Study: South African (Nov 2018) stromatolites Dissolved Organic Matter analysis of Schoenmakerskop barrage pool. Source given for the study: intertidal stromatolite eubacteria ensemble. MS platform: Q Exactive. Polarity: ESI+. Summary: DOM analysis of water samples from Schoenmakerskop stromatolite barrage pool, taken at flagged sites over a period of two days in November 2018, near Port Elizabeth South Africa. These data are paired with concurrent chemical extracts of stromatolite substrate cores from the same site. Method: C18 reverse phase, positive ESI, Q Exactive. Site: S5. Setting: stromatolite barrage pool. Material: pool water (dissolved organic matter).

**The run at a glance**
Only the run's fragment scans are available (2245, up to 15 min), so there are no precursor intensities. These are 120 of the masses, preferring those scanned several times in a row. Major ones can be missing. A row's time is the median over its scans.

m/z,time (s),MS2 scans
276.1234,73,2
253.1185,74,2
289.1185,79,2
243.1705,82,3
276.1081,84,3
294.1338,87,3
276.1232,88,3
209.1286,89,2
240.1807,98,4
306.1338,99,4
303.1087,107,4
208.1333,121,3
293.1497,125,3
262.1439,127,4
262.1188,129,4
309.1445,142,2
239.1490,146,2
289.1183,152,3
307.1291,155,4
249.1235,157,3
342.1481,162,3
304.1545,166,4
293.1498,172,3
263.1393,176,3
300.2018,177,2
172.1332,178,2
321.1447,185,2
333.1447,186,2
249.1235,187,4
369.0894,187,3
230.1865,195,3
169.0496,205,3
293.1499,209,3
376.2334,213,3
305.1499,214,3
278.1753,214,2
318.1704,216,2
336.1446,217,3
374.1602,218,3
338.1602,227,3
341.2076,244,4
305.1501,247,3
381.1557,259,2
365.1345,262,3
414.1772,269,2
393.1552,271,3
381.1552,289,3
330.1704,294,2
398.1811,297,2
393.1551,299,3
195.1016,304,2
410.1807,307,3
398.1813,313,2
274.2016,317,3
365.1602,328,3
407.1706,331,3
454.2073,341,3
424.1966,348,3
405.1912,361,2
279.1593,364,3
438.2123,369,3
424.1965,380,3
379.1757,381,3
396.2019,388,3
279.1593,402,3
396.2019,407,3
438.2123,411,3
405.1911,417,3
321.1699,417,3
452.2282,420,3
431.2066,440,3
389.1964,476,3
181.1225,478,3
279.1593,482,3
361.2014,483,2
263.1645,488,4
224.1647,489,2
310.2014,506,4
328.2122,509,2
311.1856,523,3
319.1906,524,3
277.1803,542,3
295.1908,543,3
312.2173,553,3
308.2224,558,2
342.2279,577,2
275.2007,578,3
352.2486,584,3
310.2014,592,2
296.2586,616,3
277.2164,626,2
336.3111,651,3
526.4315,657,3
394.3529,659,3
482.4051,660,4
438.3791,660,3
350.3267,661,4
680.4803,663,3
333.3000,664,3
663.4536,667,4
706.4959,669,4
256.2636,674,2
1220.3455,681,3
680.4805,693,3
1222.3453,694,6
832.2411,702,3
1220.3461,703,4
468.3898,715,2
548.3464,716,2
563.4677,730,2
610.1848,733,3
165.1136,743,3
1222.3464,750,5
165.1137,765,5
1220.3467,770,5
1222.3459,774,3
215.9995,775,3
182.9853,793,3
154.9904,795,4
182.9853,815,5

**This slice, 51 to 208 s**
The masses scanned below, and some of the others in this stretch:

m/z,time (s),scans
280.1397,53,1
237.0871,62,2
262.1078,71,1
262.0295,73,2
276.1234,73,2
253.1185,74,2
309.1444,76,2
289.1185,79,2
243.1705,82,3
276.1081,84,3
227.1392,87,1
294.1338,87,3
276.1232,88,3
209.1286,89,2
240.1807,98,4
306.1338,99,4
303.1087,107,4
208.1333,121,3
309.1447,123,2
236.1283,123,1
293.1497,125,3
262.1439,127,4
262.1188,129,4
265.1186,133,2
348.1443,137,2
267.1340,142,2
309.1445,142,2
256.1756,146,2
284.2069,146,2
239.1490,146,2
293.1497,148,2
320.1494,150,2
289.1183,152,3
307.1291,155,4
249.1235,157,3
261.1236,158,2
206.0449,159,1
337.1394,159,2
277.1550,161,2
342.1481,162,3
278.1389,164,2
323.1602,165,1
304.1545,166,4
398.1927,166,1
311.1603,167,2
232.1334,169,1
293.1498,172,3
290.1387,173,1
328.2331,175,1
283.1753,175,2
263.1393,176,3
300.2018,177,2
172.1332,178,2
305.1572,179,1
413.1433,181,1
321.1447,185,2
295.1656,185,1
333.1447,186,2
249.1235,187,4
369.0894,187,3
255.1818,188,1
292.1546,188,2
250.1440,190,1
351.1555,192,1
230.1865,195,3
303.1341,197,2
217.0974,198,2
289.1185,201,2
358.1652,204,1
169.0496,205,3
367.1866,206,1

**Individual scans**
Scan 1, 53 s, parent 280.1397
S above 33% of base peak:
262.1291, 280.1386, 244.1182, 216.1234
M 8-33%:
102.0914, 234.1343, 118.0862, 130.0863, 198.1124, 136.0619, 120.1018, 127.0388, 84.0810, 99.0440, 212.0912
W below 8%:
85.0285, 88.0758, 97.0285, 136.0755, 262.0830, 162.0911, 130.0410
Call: Ion C11H22NO7+, likely [M+H]+ of C11H21NO7; structure open. Likely class: Carboxylic acids and derivatives.
Peak assignments: 84.0810: C5H10N+; 85.0285: C4H5O2+; 88.0758: C4H10NO+; 97.0285: C5H5O2+; 99.0440: C5H7O2+; 102.0914: C5H12NO+; 118.0862: C5H12NO2+; 120.1018: C5H14NO2+; 127.0388: C6H7O3+; 130.0863: C6H12NO2+; 136.0755: C8H10NO+; 162.0911: C10H12NO+; 198.1124: C10H16NO3+; 212.0912: C10H14NO4+; 216.1234: C10H18NO4+; 234.1343: C10H20NO5+; 244.1182: C11H18NO5+; 262.1291: C11H20NO6+; 280.1386: C11H22NO7+ precursor
Possible structures for C11H21NO7 [M+H]+ (probability): 0.09 N-(1-Deoxy-1-fructosyl)valine, CC(C)C(NCC1(O)OC(CO)C(O)C1O)C(=O)O; 0.07 N-(1-deoxy-fructopyranos-1-yl)-valine betaine, CC(C)C(NCC1(O)OCC(O)C(O)C1O)C(=O)O; 0.05 CC(C)C(NCC(=O)C(O)C(O)C(O)CO)C(=O)O; 0.04 CC(C)C(NC(C=O)C(O)C(O)C(O)CO)C(=O)O; 0.75 other

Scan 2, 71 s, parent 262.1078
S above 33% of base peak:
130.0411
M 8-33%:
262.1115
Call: Ion formula C14H16NO4+; adduct and structure open. This ion alone may not settle the call.
Peak assignments: 130.0411: C9H6O+•

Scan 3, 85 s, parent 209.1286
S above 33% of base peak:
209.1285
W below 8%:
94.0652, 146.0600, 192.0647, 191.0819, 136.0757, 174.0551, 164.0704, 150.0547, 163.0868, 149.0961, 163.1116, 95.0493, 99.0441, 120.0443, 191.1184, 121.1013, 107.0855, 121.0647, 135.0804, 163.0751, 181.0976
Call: Ion formula C11H17N2O2+; adduct and structure open.
Peak assignments: 94.0652: C6H8N+; 95.0493: C6H7O+; 99.0441: C5H7O2+; 107.0855: C8H11+; 120.0443: C7H6NO+; 121.0647: C8H9O+; 136.0757: C8H10NO+; 146.0600: C9H8NO+; 149.0961: C10H13O+; 150.0547: C8H8NO2+; 163.0751: C10H11O2+; 163.0868: C9H11N2O+; 164.0704: C9H10NO2+; 181.0976: C9H13N2O2+; 191.1184: C11H15N2O+; 209.1285: C11H17N2O2+ precursor

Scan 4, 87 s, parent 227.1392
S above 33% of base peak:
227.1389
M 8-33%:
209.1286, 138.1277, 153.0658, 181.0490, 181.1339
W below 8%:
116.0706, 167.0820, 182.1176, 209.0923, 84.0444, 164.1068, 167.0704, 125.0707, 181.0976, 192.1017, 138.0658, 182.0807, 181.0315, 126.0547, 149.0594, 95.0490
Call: Ion formula C11H19N2O3+; adduct and structure open.
Peak assignments: 84.0444: C4H6NO+; 95.0490: C6H7O+; 116.0706: C5H10NO2+; 125.0707: C6H9N2O+; 126.0547: C6H8NO2+; 138.1277: C9H16N+; 149.0594: C9H9O2+; 153.0658: C7H9N2O2+; 164.1068: C10H14NO+; 167.0704: C9H11O3+; 167.0820: C8H11N2O2+; 181.0976: C9H13N2O2+; 181.1339: C10H17N2O+; 182.0807: C9H12NO3+; 182.1176: C10H16NO2+; 192.1017: C11H14NO2+; 209.1286: C11H17N2O2+; 227.1389: C11H19N2O3+ precursor

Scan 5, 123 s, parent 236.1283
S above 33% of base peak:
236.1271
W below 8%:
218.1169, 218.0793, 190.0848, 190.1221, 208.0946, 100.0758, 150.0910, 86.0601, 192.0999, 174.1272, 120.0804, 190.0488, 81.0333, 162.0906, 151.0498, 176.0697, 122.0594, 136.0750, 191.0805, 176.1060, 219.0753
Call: Ion formula C13H18NO3+; adduct and structure open.
Peak assignments: 81.0333: C5H5O+; 86.0601: C4H8NO+; 100.0758: C5H10NO+; 120.0804: C8H10N+; 122.0594: C7H8NO+; 136.0750: C8H10NO+; 150.0910: C9H12NO+; 162.0906: C10H12NO+; 174.1272: C12H16N+; 176.0697: C10H10NO2+; 176.1060: C11H14NO+; 190.1221: C12H16NO+; 218.1169: C13H16NO2+; 236.1271: C13H18NO3+ precursor

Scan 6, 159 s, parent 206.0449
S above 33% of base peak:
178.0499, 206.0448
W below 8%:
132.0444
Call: Ion C10H8NO4+, likely [M+H]+ of C10H7NO4; structure open. Likely class: Quinolines and derivatives.
Peak assignments: 132.0444: C8H6NO+; 178.0499: C9H8NO3+; 206.0448: C10H8NO4+ precursor
Possible structures for C10H7NO4 [M+H]+ (probability): 0.26 xanthurenic acid, O=C(O)c1cc(O)c2cccc(O)c2n1; 0.74 other

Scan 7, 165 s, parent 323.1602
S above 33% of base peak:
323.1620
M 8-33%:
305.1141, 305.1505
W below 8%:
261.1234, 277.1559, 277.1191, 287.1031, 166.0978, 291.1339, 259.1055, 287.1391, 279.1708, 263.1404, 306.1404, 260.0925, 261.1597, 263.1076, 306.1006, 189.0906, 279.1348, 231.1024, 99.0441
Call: Best ion formula, uncertain: C16H23N2O5+. This scan alone may not settle the call.
Peak assignments: 99.0441: C5H7O2+; 189.0906: C12H13O2+; 231.1024: C14H15O3+; 260.0925: C14H14NO4+; 261.1234: C14H17N2O3+; 261.1597: C15H21N2O2+; 277.1191: C14H17N2O4+; 279.1348: C14H19N2O4+; 279.1708: C15H23N2O3+; 287.1391: C16H19N2O3+; 291.1339: C15H19N2O4+; 305.1505: C16H21N2O4+; 323.1620: C16H23N2O5+ precursor

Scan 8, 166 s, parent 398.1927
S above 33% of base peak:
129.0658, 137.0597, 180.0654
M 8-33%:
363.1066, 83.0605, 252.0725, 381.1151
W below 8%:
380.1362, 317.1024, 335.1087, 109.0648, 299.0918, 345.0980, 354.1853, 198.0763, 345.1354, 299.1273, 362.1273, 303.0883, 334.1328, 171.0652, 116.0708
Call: Fragments with one fitting formula: 137.0597 C8H9O2+, 129.0658 C5H9N2O2+, 109.0648 C7H9O+, 83.0605 C4H7N2+. Candidate ion formulas, none certain: C18H28N3O7+ 0.31.

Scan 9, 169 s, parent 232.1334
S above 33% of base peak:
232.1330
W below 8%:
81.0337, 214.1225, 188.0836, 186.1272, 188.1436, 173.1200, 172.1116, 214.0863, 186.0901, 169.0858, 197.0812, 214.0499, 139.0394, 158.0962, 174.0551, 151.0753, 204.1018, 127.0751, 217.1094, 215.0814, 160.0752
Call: Ion formula C14H18NO2+; adduct and structure open.
Peak assignments: 81.0337: C5H5O+; 127.0751: C7H11O2+; 151.0753: C9H11O2+; 158.0962: C11H12N+; 160.0752: C10H10NO+; 172.1116: C12H14N+; 173.1200: C12H15N+•; 174.0551: C10H8NO2+; 186.1272: C13H16N+; 188.0836: C12H12O2+•; 188.1436: C13H18N+; 204.1018: C12H14NO2+; 214.1225: C14H16NO+; 217.1094: C13H15NO2+•; 232.1330: C14H18NO2+ precursor

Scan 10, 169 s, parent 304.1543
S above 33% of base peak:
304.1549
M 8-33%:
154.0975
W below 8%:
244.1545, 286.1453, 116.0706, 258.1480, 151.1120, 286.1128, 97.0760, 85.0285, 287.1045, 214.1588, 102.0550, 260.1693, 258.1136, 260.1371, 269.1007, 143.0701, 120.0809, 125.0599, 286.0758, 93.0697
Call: Losses from the precursor: CH2O2 to 258.1480. Fragments with one fitting formula: 154.0975 C7H12N3O+, 151.1120 C10H15O+, 143.0701 C7H11O3+, 125.0599 C7H9O2+, 120.0809 C8H10N+, 116.0706 C5H10NO2+, 102.0550 C4H8NO2+, 97.0760 C5H9N2+, 93.0697 C7H9+, 85.0285 C4H5O2+.

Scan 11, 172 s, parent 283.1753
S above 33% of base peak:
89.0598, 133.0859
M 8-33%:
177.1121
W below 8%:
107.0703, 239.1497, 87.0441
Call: C12H26O7, seen as [M+H]+. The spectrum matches Hexaethylene glycol, OCCOCCOCCOCCOCCOCCO (MSI level 2). Class: Organic oxygen compounds / Organooxygen compounds.
Peak assignments: 87.0441: C4H7O2+; 89.0598: C4H9O2+ from *CCOCCO; 177.1121: C8H17O4+ from *CCOCCOCCOCCO; 239.1497: C10H23O6+

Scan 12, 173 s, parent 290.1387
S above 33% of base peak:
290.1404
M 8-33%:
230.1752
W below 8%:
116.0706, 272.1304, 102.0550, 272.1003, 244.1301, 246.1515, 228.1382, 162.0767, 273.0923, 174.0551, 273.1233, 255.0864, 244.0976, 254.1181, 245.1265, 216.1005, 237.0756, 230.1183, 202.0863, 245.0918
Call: Best ion formula, uncertain: C16H20NO4+. This scan alone may not settle the call.

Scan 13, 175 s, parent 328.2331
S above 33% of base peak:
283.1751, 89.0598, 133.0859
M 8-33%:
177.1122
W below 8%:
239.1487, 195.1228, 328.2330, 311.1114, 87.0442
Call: [M+NH4]+ of C14H30O7; best candidate, uncertain: CCOCCOCCOCCOCCOCCOCCO. Likely class: Organooxygen compounds.
Peak assignments: 89.0598: C4H9O2+; 177.1122: C8H17O4+; 195.1228: C8H19O5+; 239.1487: C10H23O6+; 283.1751: C12H27O7+; 328.2330: C14H34NO7+ precursor
Possible structures for C14H30O7 [M+NH4]+ (probability): 0.63 CCOCCOCCOCCOCCOCCOCCO; 0.37 other

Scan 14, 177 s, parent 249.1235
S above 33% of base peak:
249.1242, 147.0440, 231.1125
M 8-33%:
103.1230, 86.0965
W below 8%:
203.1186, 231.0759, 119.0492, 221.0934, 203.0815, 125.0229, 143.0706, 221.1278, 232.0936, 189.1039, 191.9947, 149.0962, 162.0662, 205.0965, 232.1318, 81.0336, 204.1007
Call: Ion formula C13H17N2O3+; adduct and structure open. This scan alone may not settle the call.
Peak assignments: 86.0965: C5H12N+; 119.0492: C8H7O+; 125.0229: C6H5O3+; 143.0706: C7H11O3+; 147.0440: C9H7O2+; 203.0815: C11H11N2O2+; 203.1186: C12H15N2O+; 221.1278: C12H17N2O2+; 231.1125: C13H15N2O2+; 249.1242: C13H17N2O3+ precursor

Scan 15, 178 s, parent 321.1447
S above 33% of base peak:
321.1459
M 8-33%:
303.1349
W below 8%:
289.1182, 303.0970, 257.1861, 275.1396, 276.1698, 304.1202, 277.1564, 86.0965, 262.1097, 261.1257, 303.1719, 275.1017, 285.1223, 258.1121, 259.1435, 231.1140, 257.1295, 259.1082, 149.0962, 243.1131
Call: Best ion formula, uncertain: C16H21N2O5+.
Peak assignments: 86.0965: C5H12N+; 149.0962: C10H13O+; 243.1131: C14H15N2O2+; 258.1121: C15H16NO3+; 259.1082: C14H15N2O3+; 259.1435: C15H19N2O2+; 275.1017: C14H15N2O4+; 275.1396: C15H19N2O3+; 289.1182: C15H17N2O4+; 303.1349: C16H19N2O4+; 321.1459: C16H21N2O5+ precursor

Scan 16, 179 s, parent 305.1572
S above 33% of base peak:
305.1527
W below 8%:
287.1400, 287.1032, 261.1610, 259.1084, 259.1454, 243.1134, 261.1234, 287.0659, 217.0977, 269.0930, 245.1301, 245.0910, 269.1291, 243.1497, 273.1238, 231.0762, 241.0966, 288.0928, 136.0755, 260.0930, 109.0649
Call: Elutes with scan 11, and the two masses fit one molecule, C12H26O7, as [M+H]+ there and [M+Na]+ here. Without that clue: Fragments with one fitting formula: 136.0755 C8H10NO+, 109.0649 C7H9O+.

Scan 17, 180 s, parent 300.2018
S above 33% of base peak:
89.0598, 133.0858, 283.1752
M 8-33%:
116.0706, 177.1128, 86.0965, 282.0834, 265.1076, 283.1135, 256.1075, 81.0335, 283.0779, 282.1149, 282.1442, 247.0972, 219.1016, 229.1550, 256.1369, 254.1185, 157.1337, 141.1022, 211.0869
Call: Comes out with scan 11, and the two masses fit one molecule, C12H26O7, as [M+H]+ there and [M+NH4]+ here. So this ion is probably C12H30NO7+.
Peak assignments: 81.0335: C5H5O+; 89.0598: C4H9O2+; 283.1752: C12H27O7+

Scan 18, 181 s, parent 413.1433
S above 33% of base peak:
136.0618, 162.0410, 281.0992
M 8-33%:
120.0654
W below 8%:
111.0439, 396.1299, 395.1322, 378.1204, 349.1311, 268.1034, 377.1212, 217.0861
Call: Likely N6-Threonylcarbamoyladenosine, CC(O)C(NC(=O)Nc1ncnc2c1ncn2C1OC(CO)C(O)C1O)C(=O)O (C15H20N6O8, [M+H]+). Likely class: Purine nucleosides.
Peak assignments: 111.0439: C6H7O2+; 120.0654: C4H10NO3+ from *NC(C(=O)O)C(C)O; 136.0618: C5H6N5+ protonated adenine; 162.0410: C6H4N5O+; 281.0992: C10H13N6O4+ from *n1cnc2c(NC(=O)NC(C(=O)O)C(C)O)ncnc21
Possible structures for C15H20N6O8 [M+H]+ (probability): 0.74 N6-Threonylcarbamoyladenosine, CC(O)C(NC(=O)Nc1ncnc2c1ncn2C1OC(CO)C(O)C1O)C(=O)O; 0.26 other

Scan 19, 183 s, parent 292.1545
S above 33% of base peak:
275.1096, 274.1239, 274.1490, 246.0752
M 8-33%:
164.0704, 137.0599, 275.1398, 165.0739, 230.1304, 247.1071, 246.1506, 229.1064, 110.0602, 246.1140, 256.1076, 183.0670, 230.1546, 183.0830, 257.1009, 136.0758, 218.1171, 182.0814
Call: Fragments with one fitting formula: 137.0599 C8H9O2+, 136.0758 C8H10NO+, 110.0602 C6H8NO+.

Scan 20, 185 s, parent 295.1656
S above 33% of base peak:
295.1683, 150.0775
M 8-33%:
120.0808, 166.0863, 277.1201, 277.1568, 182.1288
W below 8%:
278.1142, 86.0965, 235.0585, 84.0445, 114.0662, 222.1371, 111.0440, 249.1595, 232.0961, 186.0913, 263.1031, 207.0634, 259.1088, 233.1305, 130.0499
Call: Fragments with one fitting formula: 166.0863 C9H12NO2+, 150.0775 C6H8N5+, 130.0499 C5H8NO3+, 120.0808 C8H10N+, 114.0662 C4H8N3O+, 111.0440 C6H7O2+, 86.0965 C5H12N+, 84.0445 C4H6NO+. Often a marker: 120.0808 (phenylalanine immonium), 86.0965 (leucine or isoleucine immonium); isomers are possible.

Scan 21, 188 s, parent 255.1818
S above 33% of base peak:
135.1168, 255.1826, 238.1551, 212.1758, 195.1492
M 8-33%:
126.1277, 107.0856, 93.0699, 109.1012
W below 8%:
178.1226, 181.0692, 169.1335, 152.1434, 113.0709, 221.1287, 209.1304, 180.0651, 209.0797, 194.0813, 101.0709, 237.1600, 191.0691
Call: Ion C12H23N4O2+, likely [M+H]+ of C12H22N4O2; structure open.
Peak assignments: 93.0699: C7H9+; 107.0856: C8H11+; 109.1012: C8H13+; 113.0709: C5H9N2O+; 126.1277: C8H16N+; 135.1168: C10H15+; 152.1434: C10H18N+; 169.1335: C9H17N2O+; 178.1226: C11H16NO+; 195.1492: C11H19N2O+; 212.1758: C11H22N3O+; 238.1551: C12H20N3O2+; 255.1826: C12H23N4O2+ precursor
Possible structures for C12H22N4O2 [M+H]+ (probability): 0.28 CC1(C)C2CCC1(C)C(NC(N)=O)C2NC(N)=O; 0.04 CC1NC(=O)NC1CCCCC1NC(=O)NC1C (in silico); 0.68 other

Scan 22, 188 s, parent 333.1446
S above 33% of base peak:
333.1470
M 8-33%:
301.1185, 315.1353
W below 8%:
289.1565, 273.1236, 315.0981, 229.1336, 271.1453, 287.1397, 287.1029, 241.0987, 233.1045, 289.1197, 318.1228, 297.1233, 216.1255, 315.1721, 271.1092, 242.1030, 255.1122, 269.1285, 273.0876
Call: Losses from the precursor: CH4O to 301.1185, CH2O2 to 287.1397, C2H6O to 287.1029, C2H4O2 to 273.1236.

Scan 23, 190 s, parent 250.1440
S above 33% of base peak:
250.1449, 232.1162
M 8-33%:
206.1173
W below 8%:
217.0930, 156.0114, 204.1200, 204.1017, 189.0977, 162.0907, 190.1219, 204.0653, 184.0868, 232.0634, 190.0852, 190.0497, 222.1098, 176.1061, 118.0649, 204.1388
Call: Ion formula C14H20NO3+; adduct and structure open. This ion alone may not settle the call.

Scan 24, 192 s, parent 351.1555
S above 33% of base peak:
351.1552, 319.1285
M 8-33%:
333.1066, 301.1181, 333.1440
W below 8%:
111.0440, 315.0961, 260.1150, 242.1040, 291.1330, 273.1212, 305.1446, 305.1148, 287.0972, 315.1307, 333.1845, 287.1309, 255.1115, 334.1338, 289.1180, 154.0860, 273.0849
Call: Best ion formula, uncertain: C17H23N2O6+.
Peak assignments: 111.0440: C6H7O2+; 291.1330: C15H19N2O4+; 301.1181: C16H17N2O4+; 319.1285: C16H19N2O5+; 333.1440: C17H21N2O5+; 351.1552: C17H23N2O6+ precursor

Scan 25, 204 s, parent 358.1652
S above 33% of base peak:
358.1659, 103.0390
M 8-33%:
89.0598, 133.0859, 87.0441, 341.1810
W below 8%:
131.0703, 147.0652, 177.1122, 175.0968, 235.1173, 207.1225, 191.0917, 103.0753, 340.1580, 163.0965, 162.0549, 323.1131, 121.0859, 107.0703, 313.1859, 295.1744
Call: The ion is best explained as C20H24NO5+.
Peak assignments: 87.0441: C4H7O2+; 103.0390: C4H7O3+; 103.0753: C5H11O2+; 107.0703: C4H11O3+; 131.0703: C6H11O3+; 147.0652: C6H11O4+; 162.0549: C9H8NO2+; 163.0965: C7H15O4+; 175.0968: C8H15O4+; 191.0917: C8H15O5+; 358.1659: C20H24NO5+ precursor

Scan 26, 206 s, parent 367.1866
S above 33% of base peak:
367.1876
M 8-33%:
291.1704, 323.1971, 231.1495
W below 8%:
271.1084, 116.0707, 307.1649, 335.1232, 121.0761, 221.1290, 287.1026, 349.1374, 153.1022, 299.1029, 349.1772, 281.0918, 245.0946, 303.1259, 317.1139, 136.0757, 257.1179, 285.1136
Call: C18H27N2O6+ fits the precursor's mass; [M+H]+ of C18H26N2O6. Structure not assigned.
Peak assignments: 116.0707: C5H10NO2+; 121.0761: C7H9N2+; 136.0757: C8H10NO+; 153.1022: C8H13N2O+; 221.1290: C12H17N2O2+; 231.1495: C14H19N2O+; 257.1179: C16H17O3+; 271.1084: C15H15N2O3+; 287.1026: C15H15N2O4+; 291.1704: C16H23N2O3+; 307.1649: C16H23N2O4+; 323.1971: C17H27N2O4+; 367.1876: C18H27N2O6+ precursor

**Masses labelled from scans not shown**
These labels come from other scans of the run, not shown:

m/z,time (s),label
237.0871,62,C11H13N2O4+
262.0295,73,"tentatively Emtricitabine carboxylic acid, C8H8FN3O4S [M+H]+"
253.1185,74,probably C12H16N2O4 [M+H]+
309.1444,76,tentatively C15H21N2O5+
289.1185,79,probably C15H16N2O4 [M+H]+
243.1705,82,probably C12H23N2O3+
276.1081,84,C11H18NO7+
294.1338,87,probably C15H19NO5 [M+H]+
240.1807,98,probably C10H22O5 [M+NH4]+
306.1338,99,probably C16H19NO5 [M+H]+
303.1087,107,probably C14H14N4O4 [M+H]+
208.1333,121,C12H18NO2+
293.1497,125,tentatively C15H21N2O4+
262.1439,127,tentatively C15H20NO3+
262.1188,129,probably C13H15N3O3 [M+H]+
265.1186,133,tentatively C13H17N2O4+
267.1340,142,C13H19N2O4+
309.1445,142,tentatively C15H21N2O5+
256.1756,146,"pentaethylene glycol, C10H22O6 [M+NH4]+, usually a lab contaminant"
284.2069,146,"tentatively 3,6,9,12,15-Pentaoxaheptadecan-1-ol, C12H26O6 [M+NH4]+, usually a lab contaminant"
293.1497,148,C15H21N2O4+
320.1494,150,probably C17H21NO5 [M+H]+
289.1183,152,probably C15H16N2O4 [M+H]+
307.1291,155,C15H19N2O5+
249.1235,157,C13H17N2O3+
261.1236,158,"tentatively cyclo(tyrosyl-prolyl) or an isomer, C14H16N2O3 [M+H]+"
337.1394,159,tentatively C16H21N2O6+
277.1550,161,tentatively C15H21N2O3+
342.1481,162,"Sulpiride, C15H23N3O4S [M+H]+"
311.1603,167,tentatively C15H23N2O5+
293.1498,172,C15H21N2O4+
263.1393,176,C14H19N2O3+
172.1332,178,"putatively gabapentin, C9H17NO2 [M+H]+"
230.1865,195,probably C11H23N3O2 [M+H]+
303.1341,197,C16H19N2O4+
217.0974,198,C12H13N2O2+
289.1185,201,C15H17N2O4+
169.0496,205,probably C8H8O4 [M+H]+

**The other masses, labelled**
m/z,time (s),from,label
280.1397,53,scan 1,probably C11H21NO7 [M+H]+
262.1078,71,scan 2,probably C14H16NO4+
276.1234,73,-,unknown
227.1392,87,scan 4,C11H19N2O3+
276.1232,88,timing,probably [M+H-H2O]+ of the molecule that gives 294.1338 (C15H19NO5)
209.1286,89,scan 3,C11H17N2O2+
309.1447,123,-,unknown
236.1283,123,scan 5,C13H18NO3+
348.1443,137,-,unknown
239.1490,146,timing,"probably [M+H]+ of the molecule that gives 256.1756 (pentaethylene glycol), usually a lab contaminant"
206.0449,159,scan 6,probably C10H7NO4 [M+H]+
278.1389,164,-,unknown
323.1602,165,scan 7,tentatively C16H23N2O5+
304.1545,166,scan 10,unknown
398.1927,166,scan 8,unknown
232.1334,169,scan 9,C14H18NO2+
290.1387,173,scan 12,tentatively C16H20NO4+
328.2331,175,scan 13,"tentatively CCOCCOCCOCCOCCOCCOCCO, C14H30O7 [M+NH4]+, usually a lab contaminant"
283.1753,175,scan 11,"putatively Hexaethylene glycol, C12H26O7 [M+H]+, usually a lab contaminant"
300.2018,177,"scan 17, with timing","probably [M+NH4]+ of the molecule that gives 283.1753 (putatively Hexaethylene glycol), usually a lab contaminant"
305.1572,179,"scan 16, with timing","probably [M+Na]+ of the molecule that gives 283.1753 (putatively Hexaethylene glycol), usually a lab contaminant"
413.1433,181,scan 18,"likely N6-Threonylcarbamoyladenosine, C15H20N6O8 [M+H]+"
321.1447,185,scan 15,tentatively C16H21N2O5+
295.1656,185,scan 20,unknown
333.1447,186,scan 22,unknown
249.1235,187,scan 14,probably C13H17N2O3+
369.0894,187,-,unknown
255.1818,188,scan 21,probably C12H22N4O2 [M+H]+
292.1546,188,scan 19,unknown
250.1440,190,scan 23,probably C14H20NO3+
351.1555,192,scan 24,tentatively C17H23N2O6+
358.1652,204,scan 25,C20H24NO5+
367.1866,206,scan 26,probably C18H26N2O6 [M+H]+

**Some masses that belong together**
- At 87 s, 2 masses probably come from one molecule, C15H19NO5: 294.1338 [M+H]+ and 276.1232 [M+H-H2O]+.
- At 146 s, 2 masses probably come from one molecule, pentaethylene glycol (C10H22O6), usually a lab contaminant: 256.1756 [M+NH4]+ and 239.1490 [M+H]+.
- At 175 s, 3 masses probably come from one molecule, putatively Hexaethylene glycol (C12H26O7), usually a lab contaminant: 283.1753 [M+H]+, 305.1572 [M+Na]+ and 300.2018 [M+NH4]+.